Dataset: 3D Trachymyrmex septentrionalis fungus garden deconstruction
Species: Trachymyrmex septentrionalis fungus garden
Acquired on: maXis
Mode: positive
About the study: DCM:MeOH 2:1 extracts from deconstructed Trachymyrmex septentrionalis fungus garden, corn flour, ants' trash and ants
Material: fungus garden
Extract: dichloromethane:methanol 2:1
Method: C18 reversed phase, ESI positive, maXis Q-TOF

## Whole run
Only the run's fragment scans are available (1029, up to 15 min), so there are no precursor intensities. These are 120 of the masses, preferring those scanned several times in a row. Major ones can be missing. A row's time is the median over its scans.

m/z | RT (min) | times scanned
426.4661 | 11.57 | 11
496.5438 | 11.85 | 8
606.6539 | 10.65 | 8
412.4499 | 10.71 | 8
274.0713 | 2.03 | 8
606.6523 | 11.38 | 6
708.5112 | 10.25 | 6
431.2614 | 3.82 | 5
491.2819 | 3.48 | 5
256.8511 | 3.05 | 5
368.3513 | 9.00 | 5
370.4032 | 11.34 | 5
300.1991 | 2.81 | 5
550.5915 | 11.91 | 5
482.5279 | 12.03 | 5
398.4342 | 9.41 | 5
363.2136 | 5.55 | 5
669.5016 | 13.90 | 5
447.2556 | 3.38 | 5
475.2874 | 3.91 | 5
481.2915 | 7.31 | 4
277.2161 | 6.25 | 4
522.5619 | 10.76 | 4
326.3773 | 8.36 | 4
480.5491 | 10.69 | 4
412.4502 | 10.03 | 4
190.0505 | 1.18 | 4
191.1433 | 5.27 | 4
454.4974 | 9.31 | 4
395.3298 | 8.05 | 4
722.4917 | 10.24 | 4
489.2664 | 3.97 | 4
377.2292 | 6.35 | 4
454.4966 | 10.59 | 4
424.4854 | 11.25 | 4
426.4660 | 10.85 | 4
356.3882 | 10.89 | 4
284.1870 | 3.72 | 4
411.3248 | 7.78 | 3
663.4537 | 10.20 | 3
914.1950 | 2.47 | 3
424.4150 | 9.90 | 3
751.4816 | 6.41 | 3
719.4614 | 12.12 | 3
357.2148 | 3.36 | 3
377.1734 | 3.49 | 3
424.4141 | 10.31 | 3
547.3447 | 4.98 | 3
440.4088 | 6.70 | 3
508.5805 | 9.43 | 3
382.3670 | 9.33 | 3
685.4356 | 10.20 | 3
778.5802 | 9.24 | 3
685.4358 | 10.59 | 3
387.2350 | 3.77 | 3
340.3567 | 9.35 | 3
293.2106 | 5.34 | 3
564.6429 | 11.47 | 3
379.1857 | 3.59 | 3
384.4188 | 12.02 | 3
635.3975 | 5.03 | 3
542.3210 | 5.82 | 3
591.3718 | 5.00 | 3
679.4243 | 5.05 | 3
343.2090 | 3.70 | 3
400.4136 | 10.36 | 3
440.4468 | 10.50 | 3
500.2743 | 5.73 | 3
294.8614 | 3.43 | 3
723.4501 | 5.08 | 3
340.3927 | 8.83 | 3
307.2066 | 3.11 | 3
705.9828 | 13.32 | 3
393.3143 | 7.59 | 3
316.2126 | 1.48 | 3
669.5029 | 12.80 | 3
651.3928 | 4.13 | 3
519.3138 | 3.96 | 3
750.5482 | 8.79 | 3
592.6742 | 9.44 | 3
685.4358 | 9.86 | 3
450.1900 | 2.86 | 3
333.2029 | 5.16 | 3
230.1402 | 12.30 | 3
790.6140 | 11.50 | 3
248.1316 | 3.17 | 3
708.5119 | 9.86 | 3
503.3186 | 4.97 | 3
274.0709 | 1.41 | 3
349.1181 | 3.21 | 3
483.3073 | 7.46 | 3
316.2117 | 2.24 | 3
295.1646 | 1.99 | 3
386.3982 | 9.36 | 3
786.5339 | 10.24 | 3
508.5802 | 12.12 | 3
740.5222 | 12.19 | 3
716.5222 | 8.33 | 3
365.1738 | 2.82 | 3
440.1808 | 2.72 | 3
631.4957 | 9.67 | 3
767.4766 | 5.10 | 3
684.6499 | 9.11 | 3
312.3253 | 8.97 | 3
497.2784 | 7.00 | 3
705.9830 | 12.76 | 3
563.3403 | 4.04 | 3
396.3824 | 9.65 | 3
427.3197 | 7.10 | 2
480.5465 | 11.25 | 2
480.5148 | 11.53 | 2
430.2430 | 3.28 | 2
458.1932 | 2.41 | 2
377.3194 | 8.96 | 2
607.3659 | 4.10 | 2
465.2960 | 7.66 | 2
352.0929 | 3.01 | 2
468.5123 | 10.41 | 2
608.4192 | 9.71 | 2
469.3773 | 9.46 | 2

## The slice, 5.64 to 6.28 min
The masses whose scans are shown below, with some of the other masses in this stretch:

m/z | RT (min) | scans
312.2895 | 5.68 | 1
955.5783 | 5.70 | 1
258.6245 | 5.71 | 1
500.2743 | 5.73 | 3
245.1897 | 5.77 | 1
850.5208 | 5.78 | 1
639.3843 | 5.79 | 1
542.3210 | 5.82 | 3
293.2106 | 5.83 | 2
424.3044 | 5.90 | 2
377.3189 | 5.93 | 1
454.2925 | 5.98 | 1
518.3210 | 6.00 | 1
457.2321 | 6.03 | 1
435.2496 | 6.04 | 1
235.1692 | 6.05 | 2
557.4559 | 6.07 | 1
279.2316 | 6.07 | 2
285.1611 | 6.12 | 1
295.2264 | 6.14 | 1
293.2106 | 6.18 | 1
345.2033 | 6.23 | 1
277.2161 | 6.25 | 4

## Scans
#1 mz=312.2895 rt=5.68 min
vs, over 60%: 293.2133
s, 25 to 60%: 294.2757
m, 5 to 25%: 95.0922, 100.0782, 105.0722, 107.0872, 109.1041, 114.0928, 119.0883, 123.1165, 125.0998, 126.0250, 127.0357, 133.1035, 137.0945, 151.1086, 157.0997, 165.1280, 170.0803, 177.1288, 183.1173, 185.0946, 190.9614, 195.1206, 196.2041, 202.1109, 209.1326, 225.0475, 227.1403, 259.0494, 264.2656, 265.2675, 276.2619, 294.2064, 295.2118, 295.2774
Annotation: Ion formula probably C19H38NO2+. Some main peaks are unassigned, so the spectrum may be mixed.

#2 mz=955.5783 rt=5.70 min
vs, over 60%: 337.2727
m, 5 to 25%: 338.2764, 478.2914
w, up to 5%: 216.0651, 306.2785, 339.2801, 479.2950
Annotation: Ion formula probably C46H89N2O14P2+. Estimated probability 0.87.

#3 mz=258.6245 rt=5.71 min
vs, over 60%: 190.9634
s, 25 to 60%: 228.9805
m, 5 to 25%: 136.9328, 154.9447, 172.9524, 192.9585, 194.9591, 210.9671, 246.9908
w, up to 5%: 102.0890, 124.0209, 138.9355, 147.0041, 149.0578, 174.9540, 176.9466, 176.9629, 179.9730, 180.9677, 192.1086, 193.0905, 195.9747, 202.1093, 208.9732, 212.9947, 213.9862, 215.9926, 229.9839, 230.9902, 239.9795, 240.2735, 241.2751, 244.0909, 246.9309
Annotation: Likely inorganic or metal-containing ion. Estimated probability 0.80.

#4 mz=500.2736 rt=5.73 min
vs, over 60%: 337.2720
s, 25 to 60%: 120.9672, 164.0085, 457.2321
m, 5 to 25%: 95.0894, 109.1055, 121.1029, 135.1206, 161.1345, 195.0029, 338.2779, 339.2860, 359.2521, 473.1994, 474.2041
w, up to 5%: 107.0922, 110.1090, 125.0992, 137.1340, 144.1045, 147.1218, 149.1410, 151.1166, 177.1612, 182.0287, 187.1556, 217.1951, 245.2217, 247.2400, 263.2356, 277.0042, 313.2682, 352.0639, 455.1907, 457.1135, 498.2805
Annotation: Probably LPE 18:2, C23H44NO7P, as [M+Na]+. Estimated probability 0.88.
Assigned peaks:
  m/z 137.1340 C10H17+
  m/z 164.0085 C2H8NNaO4P+
  m/z 195.0029 C3H9NaO6P+
  m/z 263.2356 C16H32NaO+
  m/z 337.2720 C19H38NaO3+
  m/z 339.2860 C19H40NaO3+
  m/z 457.2321 C21H39NaO7P+ (loss of C2H5N)

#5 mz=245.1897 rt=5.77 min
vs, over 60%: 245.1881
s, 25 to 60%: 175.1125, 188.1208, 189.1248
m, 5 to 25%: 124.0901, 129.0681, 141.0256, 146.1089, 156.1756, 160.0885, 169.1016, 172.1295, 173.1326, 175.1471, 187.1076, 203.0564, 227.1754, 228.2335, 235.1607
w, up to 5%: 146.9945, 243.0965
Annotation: Low-mass fragments fit 173.1326 C13H17+. No formula scored well. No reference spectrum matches.

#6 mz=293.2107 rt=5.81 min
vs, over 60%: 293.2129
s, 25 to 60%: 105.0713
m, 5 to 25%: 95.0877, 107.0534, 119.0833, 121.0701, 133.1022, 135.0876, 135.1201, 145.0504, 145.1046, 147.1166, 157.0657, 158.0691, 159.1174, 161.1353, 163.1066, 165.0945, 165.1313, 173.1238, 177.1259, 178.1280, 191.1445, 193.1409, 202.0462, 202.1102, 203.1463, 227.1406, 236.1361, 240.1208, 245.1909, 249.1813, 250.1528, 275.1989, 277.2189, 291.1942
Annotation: The ion is C18H29O3+.

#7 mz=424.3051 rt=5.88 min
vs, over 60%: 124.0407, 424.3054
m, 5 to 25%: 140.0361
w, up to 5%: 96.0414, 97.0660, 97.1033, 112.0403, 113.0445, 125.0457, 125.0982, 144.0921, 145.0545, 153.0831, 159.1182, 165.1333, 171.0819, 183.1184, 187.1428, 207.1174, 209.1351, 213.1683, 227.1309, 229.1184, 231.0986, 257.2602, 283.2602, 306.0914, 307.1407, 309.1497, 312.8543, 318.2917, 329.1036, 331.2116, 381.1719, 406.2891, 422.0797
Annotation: Ion formula probably C24H42NO5+. A better scan would help confirm this. Estimated probability 0.82.
Assigned peaks:
  m/z 112.0403 C5H6NO2+
  m/z 124.0407 C6H6NO2+
  m/z 424.3054 C24H42NO5+ (precursor)

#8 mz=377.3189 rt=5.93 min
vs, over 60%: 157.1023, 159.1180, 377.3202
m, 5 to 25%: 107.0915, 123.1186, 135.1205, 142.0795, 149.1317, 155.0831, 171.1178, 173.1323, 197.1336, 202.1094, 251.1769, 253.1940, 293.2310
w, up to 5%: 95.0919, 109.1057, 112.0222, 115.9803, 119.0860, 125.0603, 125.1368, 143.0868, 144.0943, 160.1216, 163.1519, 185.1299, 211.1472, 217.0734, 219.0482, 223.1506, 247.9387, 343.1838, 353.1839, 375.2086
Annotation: Ion formula probably C28H41+. A better scan would help confirm this. Estimated probability 0.73.
Assigned peaks:
  m/z 157.1023 C12H13+
  m/z 159.1180 C12H15+
  m/z 171.1178 C13H15+
  m/z 173.1323 C13H17+
  m/z 197.1336 C15H17+
  m/z 377.3202 C28H41+ (precursor)

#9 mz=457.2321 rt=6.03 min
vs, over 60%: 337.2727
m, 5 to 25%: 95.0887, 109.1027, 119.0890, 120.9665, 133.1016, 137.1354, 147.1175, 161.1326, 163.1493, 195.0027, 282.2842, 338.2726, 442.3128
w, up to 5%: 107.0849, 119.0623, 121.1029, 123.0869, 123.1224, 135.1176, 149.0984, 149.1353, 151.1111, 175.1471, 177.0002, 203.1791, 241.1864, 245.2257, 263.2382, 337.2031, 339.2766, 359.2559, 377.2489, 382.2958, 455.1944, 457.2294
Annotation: A weak lead: LPA 18:2, C21H39O7P, [M+Na]+. Estimated probability 0.50.
Assigned peaks:
  m/z 109.1027 C8H13+
  m/z 133.1016 C10H13+
  m/z 147.1175 C11H15+
  m/z 161.1326 C12H17+
  m/z 163.1493 C12H19+
  m/z 195.0027 C3H9NaO6P+
  m/z 337.2727 C19H38NaO3+
  m/z 359.2559 C21H36NaO3+ (loss of H3PO4)
  m/z 457.2294 C21H39NaO7P+ (precursor)

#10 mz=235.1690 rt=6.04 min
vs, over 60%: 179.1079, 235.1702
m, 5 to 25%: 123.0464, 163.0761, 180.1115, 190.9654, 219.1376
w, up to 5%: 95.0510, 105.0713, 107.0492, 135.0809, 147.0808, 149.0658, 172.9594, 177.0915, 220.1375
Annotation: [M+H]+ of C15H22O2, probably 3,5-Ditert-butyl-4-hydroxybenzaldehyde, CC(C)(C)c1cc(C=O)cc(C(C)(C)C)c1O. Estimated probability 0.90.
Assigned peaks:
  m/z 163.0761 C10H11O2+ (loss of C5H12)
  m/z 179.1079 C11H15O2+ from *c1cc(C=O)cc(C(C)(C)C)c1O
  m/z 219.1376 C14H19O2+ (loss of CH4)
  m/z 235.1702 C15H23O2+ (precursor)
Structure candidates for C15H22O2 [M+H]+, most likely first:
  3,5-Ditert-butyl-4-hydroxybenzaldehyde, CC(C)(C)c1cc(C=O)cc(C(C)(C)C)c1O, p=90%
  3,5-Di-tert-butylsalicylaldehyde, CC(C)(C)c1cc(C=O)c(O)c(C(C)(C)C)c1, p=5%
  other, p=5%

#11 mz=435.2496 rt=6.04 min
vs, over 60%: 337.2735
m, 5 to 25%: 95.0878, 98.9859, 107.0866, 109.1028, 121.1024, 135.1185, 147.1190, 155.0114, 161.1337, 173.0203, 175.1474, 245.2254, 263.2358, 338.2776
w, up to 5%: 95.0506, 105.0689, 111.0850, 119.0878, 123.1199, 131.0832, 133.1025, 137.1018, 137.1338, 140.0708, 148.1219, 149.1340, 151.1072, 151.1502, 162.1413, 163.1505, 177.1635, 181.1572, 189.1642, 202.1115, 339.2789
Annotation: Elutes with scan 9, and together they fit one molecule, C21H39O7P, as [M+Na]+ there and [M+H]+ here. Probably LPA 18:2, C21H39O7P, as [M+H]+. A better scan would help confirm this. Estimated probability 0.70.
Assigned peaks:
  m/z 107.0866 C8H11+
  m/z 121.1024 C9H13+
  m/z 133.1025 C10H13+
  m/z 149.1340 C11H17+
  m/z 155.0114 C3H8O5P+
  m/z 161.1337 C12H17+
  m/z 337.2735 C21H37O3+ (loss of H3PO4)

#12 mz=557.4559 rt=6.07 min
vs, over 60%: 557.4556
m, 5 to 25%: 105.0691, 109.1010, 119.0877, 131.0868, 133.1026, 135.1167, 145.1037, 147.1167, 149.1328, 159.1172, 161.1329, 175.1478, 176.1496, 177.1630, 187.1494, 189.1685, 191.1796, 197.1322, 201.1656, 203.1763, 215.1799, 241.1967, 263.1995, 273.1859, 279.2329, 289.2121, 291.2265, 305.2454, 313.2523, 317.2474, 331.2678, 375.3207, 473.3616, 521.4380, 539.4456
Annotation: Ion formula probably C36H61O4+. Estimated probability 0.54.
Assigned peaks:
  m/z 109.1010 C8H13+
  m/z 131.0868 C10H11+
  m/z 133.1026 C10H13+
  m/z 135.1167 C10H15+
  m/z 147.1167 C11H15+
  m/z 149.1328 C11H17+
  m/z 159.1172 C12H15+
  m/z 161.1329 C12H17+
  m/z 175.1478 C13H19+
  m/z 187.1494 C14H19+
  m/z 191.1796 C14H23+
  m/z 197.1322 C15H17+
  m/z 201.1656 C15H21+
  m/z 215.1799 C16H23+
  m/z 241.1967 C18H25+
  m/z 273.1859 C18H25O2+
  m/z 279.2329 C18H31O2+
  m/z 313.2523 C22H33O+
  m/z 317.2474 C21H33O2+
  m/z 473.3616 C30H49O4+ (loss of C6H12)
  m/z 521.4380 C36H57O2+ (loss of 2 H2O)
  m/z 539.4456 C36H59O3+ (loss of H2O)
  m/z 557.4556 C36H61O4+ (precursor)

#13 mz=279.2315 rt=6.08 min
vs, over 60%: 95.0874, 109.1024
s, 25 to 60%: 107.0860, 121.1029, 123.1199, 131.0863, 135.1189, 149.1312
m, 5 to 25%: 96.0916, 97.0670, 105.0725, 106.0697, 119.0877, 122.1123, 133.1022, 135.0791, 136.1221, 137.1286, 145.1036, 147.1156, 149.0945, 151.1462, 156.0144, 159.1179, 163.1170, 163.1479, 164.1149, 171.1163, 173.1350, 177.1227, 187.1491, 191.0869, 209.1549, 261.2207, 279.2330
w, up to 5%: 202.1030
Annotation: The ion is C18H31O2+. A better scan would help confirm this. Some main peaks are unassigned, so the spectrum may be mixed.

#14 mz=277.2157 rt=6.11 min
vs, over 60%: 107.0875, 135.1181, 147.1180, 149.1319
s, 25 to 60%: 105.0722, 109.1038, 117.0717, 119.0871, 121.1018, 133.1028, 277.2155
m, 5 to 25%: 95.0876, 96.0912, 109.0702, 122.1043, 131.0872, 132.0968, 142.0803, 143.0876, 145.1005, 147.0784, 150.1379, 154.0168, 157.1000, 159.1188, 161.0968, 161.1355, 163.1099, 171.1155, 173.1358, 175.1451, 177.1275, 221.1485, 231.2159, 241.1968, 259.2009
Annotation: The ion is C18H29O2+. A better scan would help confirm this. Some main peaks are unassigned, so the spectrum may be mixed.

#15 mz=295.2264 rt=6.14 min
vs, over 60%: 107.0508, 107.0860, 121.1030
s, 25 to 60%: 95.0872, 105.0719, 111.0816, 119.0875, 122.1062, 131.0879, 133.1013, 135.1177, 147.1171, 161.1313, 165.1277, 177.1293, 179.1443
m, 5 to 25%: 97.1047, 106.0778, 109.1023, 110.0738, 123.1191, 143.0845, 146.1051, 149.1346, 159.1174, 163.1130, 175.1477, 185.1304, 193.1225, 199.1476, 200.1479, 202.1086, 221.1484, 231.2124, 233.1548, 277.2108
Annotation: The ion is C18H31O3+. A better scan would help confirm this. Some main peaks are unassigned, so the spectrum may be mixed.

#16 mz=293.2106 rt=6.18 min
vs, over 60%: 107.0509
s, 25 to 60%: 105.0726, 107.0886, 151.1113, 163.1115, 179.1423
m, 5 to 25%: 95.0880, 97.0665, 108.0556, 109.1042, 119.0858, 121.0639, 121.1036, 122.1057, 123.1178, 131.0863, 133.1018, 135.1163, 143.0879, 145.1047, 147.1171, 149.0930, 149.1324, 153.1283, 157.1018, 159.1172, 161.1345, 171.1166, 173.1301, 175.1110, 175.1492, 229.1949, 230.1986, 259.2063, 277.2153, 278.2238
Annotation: Ion formula probably C18H29O3+. A better scan would help confirm this. Some main peaks are unassigned, so the spectrum may be mixed.

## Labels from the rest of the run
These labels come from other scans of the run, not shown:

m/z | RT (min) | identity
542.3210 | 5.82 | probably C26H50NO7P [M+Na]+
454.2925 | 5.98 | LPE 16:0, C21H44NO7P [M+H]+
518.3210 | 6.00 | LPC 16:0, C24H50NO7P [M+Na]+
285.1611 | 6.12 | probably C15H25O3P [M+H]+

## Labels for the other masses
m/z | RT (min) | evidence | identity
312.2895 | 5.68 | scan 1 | tentatively C19H38NO2+ (the spectrum may be mixed)
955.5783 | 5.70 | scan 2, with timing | probably [2M+H]+ of the molecule that gives 500.2743 (likely LPE 18:2)
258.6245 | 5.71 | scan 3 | probably an inorganic or metal-containing ion
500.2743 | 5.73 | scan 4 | likely LPE 18:2, C23H44NO7P [M+Na]+
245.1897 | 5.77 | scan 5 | no label
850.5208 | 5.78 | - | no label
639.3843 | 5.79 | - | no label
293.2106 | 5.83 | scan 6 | probably C18H29O3+
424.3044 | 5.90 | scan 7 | tentatively C24H42NO5+
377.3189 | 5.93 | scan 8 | tentatively C28H41+
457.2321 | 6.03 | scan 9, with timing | probably [M+Na]+ of the molecule that gives 435.2496 (likely LPA 18:2)
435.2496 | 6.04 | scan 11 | likely LPA 18:2, C21H39O7P [M+H]+
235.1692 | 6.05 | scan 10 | likely 3,5-Ditert-butyl-4-hydroxybenzaldehyde, C15H22O2 [M+H]+, usually a lab contaminant
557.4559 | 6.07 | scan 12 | tentatively C36H61O4+
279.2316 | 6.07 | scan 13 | probably C18H31O2+ (the spectrum may be mixed)
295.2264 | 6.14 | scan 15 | probably C18H31O3+ (the spectrum may be mixed)
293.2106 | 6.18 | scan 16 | tentatively C18H29O3+ (the spectrum may be mixed)
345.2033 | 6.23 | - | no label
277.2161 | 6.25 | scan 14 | probably C18H29O2+ (the spectrum may be mixed)

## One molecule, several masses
- At 5.73 min, 2 masses probably come from one molecule, likely LPE 18:2 (C23H44NO7P): 500.2743 [M+Na]+ and 955.5783 [2M+H]+.
- At 6.04 min, 2 masses probably come from one molecule, likely LPA 18:2 (C21H39O7P): 435.2496 [M+H]+ and 457.2321 [M+Na]+.